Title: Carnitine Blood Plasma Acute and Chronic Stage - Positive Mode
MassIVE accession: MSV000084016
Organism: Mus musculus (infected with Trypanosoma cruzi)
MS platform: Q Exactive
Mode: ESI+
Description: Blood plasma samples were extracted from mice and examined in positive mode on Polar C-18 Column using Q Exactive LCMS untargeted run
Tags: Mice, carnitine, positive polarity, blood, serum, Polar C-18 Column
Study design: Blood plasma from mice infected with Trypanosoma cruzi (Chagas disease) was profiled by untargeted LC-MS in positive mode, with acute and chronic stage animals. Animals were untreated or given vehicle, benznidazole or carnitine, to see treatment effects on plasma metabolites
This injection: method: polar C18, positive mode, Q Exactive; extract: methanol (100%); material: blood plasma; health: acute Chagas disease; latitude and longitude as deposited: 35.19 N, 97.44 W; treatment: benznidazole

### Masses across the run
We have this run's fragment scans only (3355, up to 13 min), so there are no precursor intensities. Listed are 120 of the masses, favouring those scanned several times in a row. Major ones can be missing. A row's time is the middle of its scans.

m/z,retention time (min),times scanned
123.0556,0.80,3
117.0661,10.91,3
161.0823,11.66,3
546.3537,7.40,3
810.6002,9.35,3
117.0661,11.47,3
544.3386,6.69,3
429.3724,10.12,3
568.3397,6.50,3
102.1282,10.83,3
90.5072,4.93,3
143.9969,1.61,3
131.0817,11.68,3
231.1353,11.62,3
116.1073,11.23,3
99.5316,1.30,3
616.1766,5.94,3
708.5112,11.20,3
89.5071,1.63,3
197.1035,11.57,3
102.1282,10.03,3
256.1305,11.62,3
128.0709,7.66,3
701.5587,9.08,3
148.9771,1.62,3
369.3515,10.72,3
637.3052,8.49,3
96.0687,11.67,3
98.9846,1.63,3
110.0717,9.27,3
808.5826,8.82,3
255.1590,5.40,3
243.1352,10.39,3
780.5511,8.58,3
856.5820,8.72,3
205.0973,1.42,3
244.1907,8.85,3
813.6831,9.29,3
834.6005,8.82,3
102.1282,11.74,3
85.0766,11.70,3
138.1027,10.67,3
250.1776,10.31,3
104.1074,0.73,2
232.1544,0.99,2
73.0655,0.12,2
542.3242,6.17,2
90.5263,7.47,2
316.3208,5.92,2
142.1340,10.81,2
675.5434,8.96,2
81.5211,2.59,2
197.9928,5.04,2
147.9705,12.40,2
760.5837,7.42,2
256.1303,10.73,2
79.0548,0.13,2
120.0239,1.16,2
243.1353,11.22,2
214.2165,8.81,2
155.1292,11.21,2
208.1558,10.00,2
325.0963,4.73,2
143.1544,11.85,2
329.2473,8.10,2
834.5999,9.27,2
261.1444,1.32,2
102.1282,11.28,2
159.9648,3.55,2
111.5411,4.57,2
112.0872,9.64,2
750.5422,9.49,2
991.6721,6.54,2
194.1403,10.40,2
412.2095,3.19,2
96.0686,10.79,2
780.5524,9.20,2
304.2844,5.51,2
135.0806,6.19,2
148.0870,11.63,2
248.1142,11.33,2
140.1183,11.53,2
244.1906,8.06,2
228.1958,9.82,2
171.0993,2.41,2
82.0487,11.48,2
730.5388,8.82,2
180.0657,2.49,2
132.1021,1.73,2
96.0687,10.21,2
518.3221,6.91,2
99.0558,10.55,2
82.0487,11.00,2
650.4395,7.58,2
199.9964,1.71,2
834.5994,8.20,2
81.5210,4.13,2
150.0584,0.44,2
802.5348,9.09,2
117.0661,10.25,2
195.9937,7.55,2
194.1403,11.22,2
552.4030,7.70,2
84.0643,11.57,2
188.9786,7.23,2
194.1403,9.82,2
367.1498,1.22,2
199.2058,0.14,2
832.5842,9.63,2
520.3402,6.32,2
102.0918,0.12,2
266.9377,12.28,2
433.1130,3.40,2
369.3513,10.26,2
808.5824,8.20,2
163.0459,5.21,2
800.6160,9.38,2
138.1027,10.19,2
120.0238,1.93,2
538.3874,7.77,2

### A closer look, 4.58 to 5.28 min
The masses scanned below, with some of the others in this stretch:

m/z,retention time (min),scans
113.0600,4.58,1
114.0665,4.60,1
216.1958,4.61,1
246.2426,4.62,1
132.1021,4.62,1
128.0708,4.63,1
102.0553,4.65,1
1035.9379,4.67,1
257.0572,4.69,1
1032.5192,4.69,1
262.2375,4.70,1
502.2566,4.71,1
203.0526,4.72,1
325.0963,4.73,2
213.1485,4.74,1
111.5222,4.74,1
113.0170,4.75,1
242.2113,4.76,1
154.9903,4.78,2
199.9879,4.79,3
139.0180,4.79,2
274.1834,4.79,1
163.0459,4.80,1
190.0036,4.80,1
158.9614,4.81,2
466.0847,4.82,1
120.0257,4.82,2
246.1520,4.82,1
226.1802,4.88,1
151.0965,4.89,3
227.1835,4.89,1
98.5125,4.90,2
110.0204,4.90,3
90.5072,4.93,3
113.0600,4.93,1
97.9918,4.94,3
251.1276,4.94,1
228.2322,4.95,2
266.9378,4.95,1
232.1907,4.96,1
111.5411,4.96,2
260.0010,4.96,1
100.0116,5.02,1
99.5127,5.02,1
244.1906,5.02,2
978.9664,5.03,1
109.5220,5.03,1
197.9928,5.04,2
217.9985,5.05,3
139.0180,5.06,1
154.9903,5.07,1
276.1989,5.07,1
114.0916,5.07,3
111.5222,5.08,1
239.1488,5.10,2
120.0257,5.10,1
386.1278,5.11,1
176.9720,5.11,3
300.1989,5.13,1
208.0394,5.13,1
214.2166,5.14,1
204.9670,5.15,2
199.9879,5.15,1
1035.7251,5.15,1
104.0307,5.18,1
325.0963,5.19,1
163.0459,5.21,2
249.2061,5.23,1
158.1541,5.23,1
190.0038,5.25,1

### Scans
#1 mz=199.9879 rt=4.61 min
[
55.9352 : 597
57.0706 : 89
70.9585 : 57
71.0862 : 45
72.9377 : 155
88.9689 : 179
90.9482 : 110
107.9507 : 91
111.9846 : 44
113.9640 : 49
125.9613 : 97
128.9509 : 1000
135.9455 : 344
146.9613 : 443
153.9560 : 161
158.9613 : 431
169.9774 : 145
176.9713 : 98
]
Likely inorganic or metal-containing ion.

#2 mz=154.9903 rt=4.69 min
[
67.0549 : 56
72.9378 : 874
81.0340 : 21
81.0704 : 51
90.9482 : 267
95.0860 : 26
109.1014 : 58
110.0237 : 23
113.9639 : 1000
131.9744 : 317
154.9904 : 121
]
Likely inorganic or metal-containing ion.

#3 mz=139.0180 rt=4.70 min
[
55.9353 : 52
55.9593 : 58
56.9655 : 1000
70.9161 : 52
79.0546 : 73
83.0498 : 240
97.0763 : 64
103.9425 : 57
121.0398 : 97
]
Probably not a sample metabolite as such: calcium adduct ion, CaC4H7N2O+. A better scan would help confirm this.

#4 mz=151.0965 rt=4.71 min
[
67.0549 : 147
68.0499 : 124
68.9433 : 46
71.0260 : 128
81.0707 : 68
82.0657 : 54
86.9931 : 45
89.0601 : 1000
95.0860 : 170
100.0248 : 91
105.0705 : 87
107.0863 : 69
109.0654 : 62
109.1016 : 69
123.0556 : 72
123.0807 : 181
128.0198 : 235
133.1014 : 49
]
Likely Triethylene glycol, OCCOCCOCCO (C6H14O4, [M+H]+). Likely class: Organooxygen compounds.
Annotated peaks:
  89.0601: C4H9O2+
  67.0549: C5H7+
Candidates for C6H14O4 [M+H]+, with the chance of each:
  Triethylene glycol, OCCOCCOCCO (0.75)
  not listed (0.25)

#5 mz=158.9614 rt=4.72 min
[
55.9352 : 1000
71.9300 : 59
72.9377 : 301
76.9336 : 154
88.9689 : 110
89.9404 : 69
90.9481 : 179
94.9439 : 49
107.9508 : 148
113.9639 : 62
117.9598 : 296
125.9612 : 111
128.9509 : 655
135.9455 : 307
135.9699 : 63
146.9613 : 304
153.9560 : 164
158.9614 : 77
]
Likely salt cluster ion.

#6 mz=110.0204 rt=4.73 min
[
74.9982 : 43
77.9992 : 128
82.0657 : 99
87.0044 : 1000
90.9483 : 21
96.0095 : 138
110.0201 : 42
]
Likely inorganic or metal-containing ion. A better scan would help confirm this.

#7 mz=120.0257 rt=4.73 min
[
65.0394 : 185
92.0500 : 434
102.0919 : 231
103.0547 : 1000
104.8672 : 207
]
Not annotated.

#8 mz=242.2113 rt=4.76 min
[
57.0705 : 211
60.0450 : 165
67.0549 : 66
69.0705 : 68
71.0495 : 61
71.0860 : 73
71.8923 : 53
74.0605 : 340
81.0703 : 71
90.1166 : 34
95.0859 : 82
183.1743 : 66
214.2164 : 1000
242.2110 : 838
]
The ion is C14H28NO2+.
Annotated peaks:
  242.2110: precursor
  214.2164: C13H28NO+
  183.1743: C12H23O+
  95.0859: C7H11+
  81.0703: C6H9+
  74.0605: C3H8NO+
  71.0860: C5H11+
  71.0495: C4H7O+
  69.0705: C5H9+
  67.0549: C5H7+
  60.0450: C2H6NO+
  57.0705: C4H9+

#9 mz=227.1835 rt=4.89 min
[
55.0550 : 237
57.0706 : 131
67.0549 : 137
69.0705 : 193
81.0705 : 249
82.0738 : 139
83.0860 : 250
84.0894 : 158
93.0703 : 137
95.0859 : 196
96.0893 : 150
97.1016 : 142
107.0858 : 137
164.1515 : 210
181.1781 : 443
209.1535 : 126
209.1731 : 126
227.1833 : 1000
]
The ion is C13H24NO2+. What was isolated is the M+1 isotope of that ion.

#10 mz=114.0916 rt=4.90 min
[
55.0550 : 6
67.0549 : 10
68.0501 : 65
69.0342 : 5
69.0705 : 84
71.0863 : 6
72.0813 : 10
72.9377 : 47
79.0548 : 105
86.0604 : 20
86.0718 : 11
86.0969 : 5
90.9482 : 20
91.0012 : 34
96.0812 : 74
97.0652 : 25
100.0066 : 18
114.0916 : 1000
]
The ion is C6H12NO+.
Annotated peaks:
  114.0916: precursor
  97.0652: C6H9O+
  96.0812: C6H10N+
  86.0969: C5H12N+
  86.0604: C4H8NO+
  79.0548: C6H7+
  72.0813: C4H10N+
  71.0863: C5H11+
  69.0705: C5H9+
  69.0342: C4H5O+
  68.0501: C4H6N+
  67.0549: C5H7+
  55.0550: C4H7+

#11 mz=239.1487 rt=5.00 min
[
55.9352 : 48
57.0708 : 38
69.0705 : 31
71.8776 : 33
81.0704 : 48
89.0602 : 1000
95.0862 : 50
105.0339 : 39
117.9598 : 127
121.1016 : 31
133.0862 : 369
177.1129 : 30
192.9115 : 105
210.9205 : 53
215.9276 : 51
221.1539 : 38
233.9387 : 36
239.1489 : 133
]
Likely pentaethylene glycol, OCCOCCOCCOCCOCCO (C10H22O6, [M+H]+). Likely class: Organooxygen compounds.
Annotated peaks:
  239.1489: precursor
  133.0862: C6H13O3+
  95.0862: C7H11+
  89.0602: C4H9O2+
  81.0704: C6H9+
Candidates for C10H22O6 [M+H]+, with the chance of each:
  pentaethylene glycol, OCCOCCOCCOCCOCCO (0.88)
  not listed (0.12)

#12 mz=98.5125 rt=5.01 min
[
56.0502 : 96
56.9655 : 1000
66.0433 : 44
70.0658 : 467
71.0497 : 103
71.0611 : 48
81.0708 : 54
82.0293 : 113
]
Unassigned.

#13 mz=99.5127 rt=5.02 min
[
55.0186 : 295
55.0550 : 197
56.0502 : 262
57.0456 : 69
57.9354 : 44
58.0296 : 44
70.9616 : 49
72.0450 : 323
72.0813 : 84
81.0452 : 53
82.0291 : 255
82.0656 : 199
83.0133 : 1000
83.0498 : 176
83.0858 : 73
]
Unassigned.

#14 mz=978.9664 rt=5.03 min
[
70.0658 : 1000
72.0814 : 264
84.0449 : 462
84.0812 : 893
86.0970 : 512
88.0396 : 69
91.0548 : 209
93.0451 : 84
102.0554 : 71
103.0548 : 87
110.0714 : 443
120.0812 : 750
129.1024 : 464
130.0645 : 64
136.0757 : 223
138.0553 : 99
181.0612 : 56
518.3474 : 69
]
Small ions: 120.0812 C8H10N+, 110.0714 C5H8N3+, 103.0548 C8H7+, 102.0554 C4H8NO2+, 93.0451 C5H5N2+, 91.0548 C7H7+, 88.0396 C3H6NO2+, 86.0970 C5H12N+, 84.0812 C5H10N+, 84.0449 C4H6NO+, 72.0814 C4H10N+, 70.0658 C4H8N+.

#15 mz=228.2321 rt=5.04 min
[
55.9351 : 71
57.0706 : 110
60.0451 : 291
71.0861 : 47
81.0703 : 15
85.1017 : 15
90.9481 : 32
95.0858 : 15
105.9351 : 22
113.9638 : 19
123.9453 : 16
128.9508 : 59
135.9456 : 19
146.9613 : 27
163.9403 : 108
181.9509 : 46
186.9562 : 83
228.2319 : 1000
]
C14H30NO+; most likely C14H29NO as [M+H]+. No structure assigned.
Annotated peaks:
  228.2319: precursor
  95.0858: C7H11+
  85.1017: C6H13+
  81.0703: C6H9+
  71.0861: C5H11+
  60.0451: C2H6NO+
  57.0706: C4H9+
Candidates for C14H29NO [M+H]+, with the chance of each:
  N-dodecylacetamide, CCCCCCCCCCCCNC(C)=O (0.16)
  CC(=O)NCCCCCCCCCC(C)C (in silico) (0.04)
  not listed (0.80)

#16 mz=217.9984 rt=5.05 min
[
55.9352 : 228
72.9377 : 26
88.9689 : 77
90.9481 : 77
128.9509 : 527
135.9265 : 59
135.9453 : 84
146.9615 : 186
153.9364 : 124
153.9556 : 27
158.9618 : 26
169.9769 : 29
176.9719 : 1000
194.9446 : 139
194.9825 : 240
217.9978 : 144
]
Likely inorganic or metal-containing ion.

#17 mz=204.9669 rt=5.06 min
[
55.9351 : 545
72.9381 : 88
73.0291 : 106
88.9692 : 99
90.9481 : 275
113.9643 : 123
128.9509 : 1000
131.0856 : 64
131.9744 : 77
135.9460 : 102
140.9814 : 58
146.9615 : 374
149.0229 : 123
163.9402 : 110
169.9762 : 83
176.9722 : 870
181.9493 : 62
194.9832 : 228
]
Likely inorganic or metal-containing ion.

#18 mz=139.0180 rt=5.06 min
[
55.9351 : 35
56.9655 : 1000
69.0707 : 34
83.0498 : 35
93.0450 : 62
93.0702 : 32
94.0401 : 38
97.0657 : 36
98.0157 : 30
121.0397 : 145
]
Probably not a sample metabolite as such: calcium adduct ion, CaC4H7N2O+. A better scan would help confirm this.

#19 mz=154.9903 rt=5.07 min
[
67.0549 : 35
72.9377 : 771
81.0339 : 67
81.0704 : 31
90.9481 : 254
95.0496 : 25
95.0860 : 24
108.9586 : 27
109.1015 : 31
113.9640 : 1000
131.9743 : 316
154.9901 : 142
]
Likely inorganic or metal-containing ion.

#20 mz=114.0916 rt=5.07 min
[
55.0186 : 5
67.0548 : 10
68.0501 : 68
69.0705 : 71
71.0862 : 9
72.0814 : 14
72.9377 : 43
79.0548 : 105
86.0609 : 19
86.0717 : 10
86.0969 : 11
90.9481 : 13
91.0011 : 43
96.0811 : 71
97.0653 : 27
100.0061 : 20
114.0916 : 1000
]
[M+H]+ of C6H11NO; best candidate, uncertain: Caprolactam, OC1=NCCCCC1.
Annotated peaks:
  114.0916: precursor
  97.0653: C6H9O+
  96.0811: C6H10N+
  86.0969: C5H12N+
  86.0609: C4H8NO+
  79.0548: C6H7+
  72.0814: C4H10N+
  71.0862: C5H11+
  69.0705: C5H9+
  68.0501: C4H6N+
  67.0548: C5H7+
  55.0186: C3H3O+
Candidates, with the chance of each:
  Caprolactam, OC1=NCCCCC1 as [M+H]+ (0.66)
  Aminocaproic acid, NCCCCCC(=O)O as [M+H-H2O]+ (0.04)
  not listed (0.30)

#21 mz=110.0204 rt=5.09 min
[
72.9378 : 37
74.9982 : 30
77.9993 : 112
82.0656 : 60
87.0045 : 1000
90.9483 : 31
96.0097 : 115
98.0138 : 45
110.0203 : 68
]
Likely inorganic or metal-containing ion. A better scan would help confirm this.

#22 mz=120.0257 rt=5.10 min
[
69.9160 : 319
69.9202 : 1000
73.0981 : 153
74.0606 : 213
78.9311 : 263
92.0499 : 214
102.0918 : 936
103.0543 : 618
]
Unknown.

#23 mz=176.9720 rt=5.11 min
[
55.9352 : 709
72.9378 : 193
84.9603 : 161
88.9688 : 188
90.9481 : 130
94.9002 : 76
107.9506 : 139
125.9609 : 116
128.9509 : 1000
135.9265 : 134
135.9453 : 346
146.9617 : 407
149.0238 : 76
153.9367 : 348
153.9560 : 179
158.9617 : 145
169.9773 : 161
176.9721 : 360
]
Likely inorganic or metal-containing ion.

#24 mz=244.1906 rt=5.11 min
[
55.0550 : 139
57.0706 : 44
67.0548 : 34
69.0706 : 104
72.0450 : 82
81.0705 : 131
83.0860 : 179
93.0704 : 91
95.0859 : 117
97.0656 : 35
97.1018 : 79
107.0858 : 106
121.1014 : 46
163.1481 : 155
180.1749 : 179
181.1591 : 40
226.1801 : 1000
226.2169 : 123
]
C13H26NO3+; most likely C13H25NO3 as [M+H]+. No structure assigned.
Annotated peaks:
  226.1801: C13H24NO2+
  181.1591: C12H21O+
  180.1749: C12H22N+
  163.1481: C12H19+
  121.1014: C9H13+
  107.0858: C8H11+
  97.1018: C7H13+
  95.0859: C7H11+
  93.0704: C7H9+
  83.0860: C6H11+
  81.0705: C6H9+
  72.0450: C3H6NO+
  69.0706: C5H9+
  57.0706: C4H9+
  55.0550: C4H7+
Candidates for C13H25NO3 [M+H]+, with the chance of each:
  13-amino-13-oxotridecanoic acid, NC(=O)CCCCCCCCCCCC(=O)O (in silico) (0.21)
  not listed (0.79)

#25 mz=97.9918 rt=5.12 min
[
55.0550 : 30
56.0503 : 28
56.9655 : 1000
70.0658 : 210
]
Likely inorganic or metal-containing ion.

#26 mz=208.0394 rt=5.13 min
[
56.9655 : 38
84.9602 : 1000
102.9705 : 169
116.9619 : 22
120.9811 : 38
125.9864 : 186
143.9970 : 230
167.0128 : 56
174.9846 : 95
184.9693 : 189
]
Probably not a sample metabolite as such: calcium adduct ion, CaC7H10N3O2+.

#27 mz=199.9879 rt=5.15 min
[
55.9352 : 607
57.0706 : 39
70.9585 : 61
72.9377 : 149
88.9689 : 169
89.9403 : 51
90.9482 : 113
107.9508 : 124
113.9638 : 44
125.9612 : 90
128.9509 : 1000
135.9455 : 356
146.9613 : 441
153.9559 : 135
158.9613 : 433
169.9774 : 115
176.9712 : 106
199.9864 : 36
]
Likely inorganic or metal-containing ion.

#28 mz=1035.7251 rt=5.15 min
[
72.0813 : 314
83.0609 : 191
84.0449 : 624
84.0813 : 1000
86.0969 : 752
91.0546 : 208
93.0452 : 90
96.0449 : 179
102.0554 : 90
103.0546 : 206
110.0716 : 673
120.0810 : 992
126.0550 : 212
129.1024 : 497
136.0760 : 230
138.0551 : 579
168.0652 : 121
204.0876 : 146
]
Small ions: 120.0810 C8H10N+, 110.0716 C5H8N3+, 103.0546 C8H7+, 102.0554 C4H8NO2+, 96.0449 C5H6NO+, 93.0452 C5H5N2+, 91.0546 C7H7+, 86.0969 C5H12N+, 84.0813 C5H10N+, 84.0449 C4H6NO+, 83.0609 C4H7N2+, 72.0813 C4H10N+.

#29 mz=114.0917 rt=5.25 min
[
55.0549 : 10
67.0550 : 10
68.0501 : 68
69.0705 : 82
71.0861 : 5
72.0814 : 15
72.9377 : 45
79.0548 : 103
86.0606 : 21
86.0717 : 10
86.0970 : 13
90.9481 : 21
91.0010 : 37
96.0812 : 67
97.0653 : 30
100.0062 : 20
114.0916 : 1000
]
The ion is C6H12NO+. Possibly formed in the source.
Annotated peaks:
  114.0916: precursor
  97.0653: C6H9O+
  96.0812: C6H10N+
  86.0970: C5H12N+
  86.0606: C4H8NO+
  79.0548: C6H7+
  72.0814: C4H10N+
  71.0861: C5H11+
  69.0705: C5H9+
  68.0501: C4H6N+
  67.0550: C5H7+
  55.0549: C4H7+

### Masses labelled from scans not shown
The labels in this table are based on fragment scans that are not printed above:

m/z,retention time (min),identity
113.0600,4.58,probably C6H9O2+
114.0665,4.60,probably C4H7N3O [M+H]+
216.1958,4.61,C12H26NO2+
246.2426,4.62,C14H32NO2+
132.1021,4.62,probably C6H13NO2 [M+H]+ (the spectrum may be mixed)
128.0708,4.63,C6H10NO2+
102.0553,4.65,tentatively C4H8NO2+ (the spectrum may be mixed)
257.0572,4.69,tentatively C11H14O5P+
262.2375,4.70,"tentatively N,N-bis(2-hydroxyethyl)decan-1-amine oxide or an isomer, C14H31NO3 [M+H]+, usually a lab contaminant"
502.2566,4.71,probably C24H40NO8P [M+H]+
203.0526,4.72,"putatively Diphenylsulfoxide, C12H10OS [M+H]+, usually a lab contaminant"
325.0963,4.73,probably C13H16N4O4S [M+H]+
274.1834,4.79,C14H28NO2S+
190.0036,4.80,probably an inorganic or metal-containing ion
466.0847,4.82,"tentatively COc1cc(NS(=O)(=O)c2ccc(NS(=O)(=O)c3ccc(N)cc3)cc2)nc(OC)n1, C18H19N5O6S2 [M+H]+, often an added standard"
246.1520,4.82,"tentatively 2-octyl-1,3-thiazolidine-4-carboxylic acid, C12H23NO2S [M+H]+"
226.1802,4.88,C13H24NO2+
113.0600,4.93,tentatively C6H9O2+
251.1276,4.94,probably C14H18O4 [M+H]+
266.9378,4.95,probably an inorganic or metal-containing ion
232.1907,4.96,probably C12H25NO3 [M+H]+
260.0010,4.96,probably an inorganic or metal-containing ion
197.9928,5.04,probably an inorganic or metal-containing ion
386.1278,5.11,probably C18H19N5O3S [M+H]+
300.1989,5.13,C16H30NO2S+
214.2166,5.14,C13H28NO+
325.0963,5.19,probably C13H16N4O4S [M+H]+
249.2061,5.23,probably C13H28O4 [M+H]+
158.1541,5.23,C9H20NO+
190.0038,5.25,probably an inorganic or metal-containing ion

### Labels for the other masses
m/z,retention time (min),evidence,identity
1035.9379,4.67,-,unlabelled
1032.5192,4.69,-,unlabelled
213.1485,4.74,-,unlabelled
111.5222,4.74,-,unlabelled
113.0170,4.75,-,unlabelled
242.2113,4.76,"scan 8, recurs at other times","C14H28NO2+ (perhaps background, or a peak's tail)"
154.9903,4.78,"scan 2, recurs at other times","probably an inorganic or metal-containing ion (perhaps background, or a peak's tail)"
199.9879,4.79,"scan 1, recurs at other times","probably an inorganic or metal-containing ion (perhaps background, or a peak's tail)"
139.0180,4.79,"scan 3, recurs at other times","probably a calcium adduct ion (perhaps background, or a peak's tail)"
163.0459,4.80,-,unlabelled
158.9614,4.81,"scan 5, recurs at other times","probably a salt cluster ion (perhaps background, or a peak's tail)"
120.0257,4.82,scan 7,unlabelled
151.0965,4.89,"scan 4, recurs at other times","likely Triethylene glycol, C6H14O4 [M+H]+, usually a lab contaminant (perhaps background, or a peak's tail)"
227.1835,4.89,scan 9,perhaps an isotope peak of C13H24NO2+
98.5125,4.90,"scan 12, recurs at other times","unlabelled (perhaps background, or a peak's tail)"
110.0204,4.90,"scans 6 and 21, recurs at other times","probably an inorganic or metal-containing ion (perhaps background, or a peak's tail)"
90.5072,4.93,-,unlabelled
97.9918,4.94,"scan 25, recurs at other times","probably an inorganic or metal-containing ion (perhaps background, or a peak's tail)"
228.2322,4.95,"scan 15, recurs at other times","probably C14H29NO [M+H]+ (perhaps background, or a peak's tail)"
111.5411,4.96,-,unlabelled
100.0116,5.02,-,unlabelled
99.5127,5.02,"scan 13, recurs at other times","unlabelled (perhaps background, or a peak's tail)"
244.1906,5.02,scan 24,probably C13H25NO3 [M+H]+
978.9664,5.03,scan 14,unlabelled
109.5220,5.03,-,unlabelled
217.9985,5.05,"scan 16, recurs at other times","probably an inorganic or metal-containing ion (perhaps background, or a peak's tail)"
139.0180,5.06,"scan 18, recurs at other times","probably a calcium adduct ion (perhaps background, or a peak's tail)"
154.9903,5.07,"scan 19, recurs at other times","probably an inorganic or metal-containing ion (perhaps background, or a peak's tail)"
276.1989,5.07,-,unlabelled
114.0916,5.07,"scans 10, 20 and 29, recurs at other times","tentatively Caprolactam, C6H11NO [M+H]+, usually a lab contaminant (perhaps background, or a peak's tail)"
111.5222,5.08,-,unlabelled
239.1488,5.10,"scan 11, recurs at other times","likely pentaethylene glycol, C10H22O6 [M+H]+, usually a lab contaminant (perhaps background, or a peak's tail)"
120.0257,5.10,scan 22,unlabelled
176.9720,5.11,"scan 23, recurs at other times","probably an inorganic or metal-containing ion (perhaps background, or a peak's tail)"
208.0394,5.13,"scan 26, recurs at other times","probably a calcium adduct ion (perhaps background, or a peak's tail)"
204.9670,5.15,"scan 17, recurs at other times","probably an inorganic or metal-containing ion (perhaps background, or a peak's tail)"
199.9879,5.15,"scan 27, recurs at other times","probably an inorganic or metal-containing ion (perhaps background, or a peak's tail)"
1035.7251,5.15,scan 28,unlabelled
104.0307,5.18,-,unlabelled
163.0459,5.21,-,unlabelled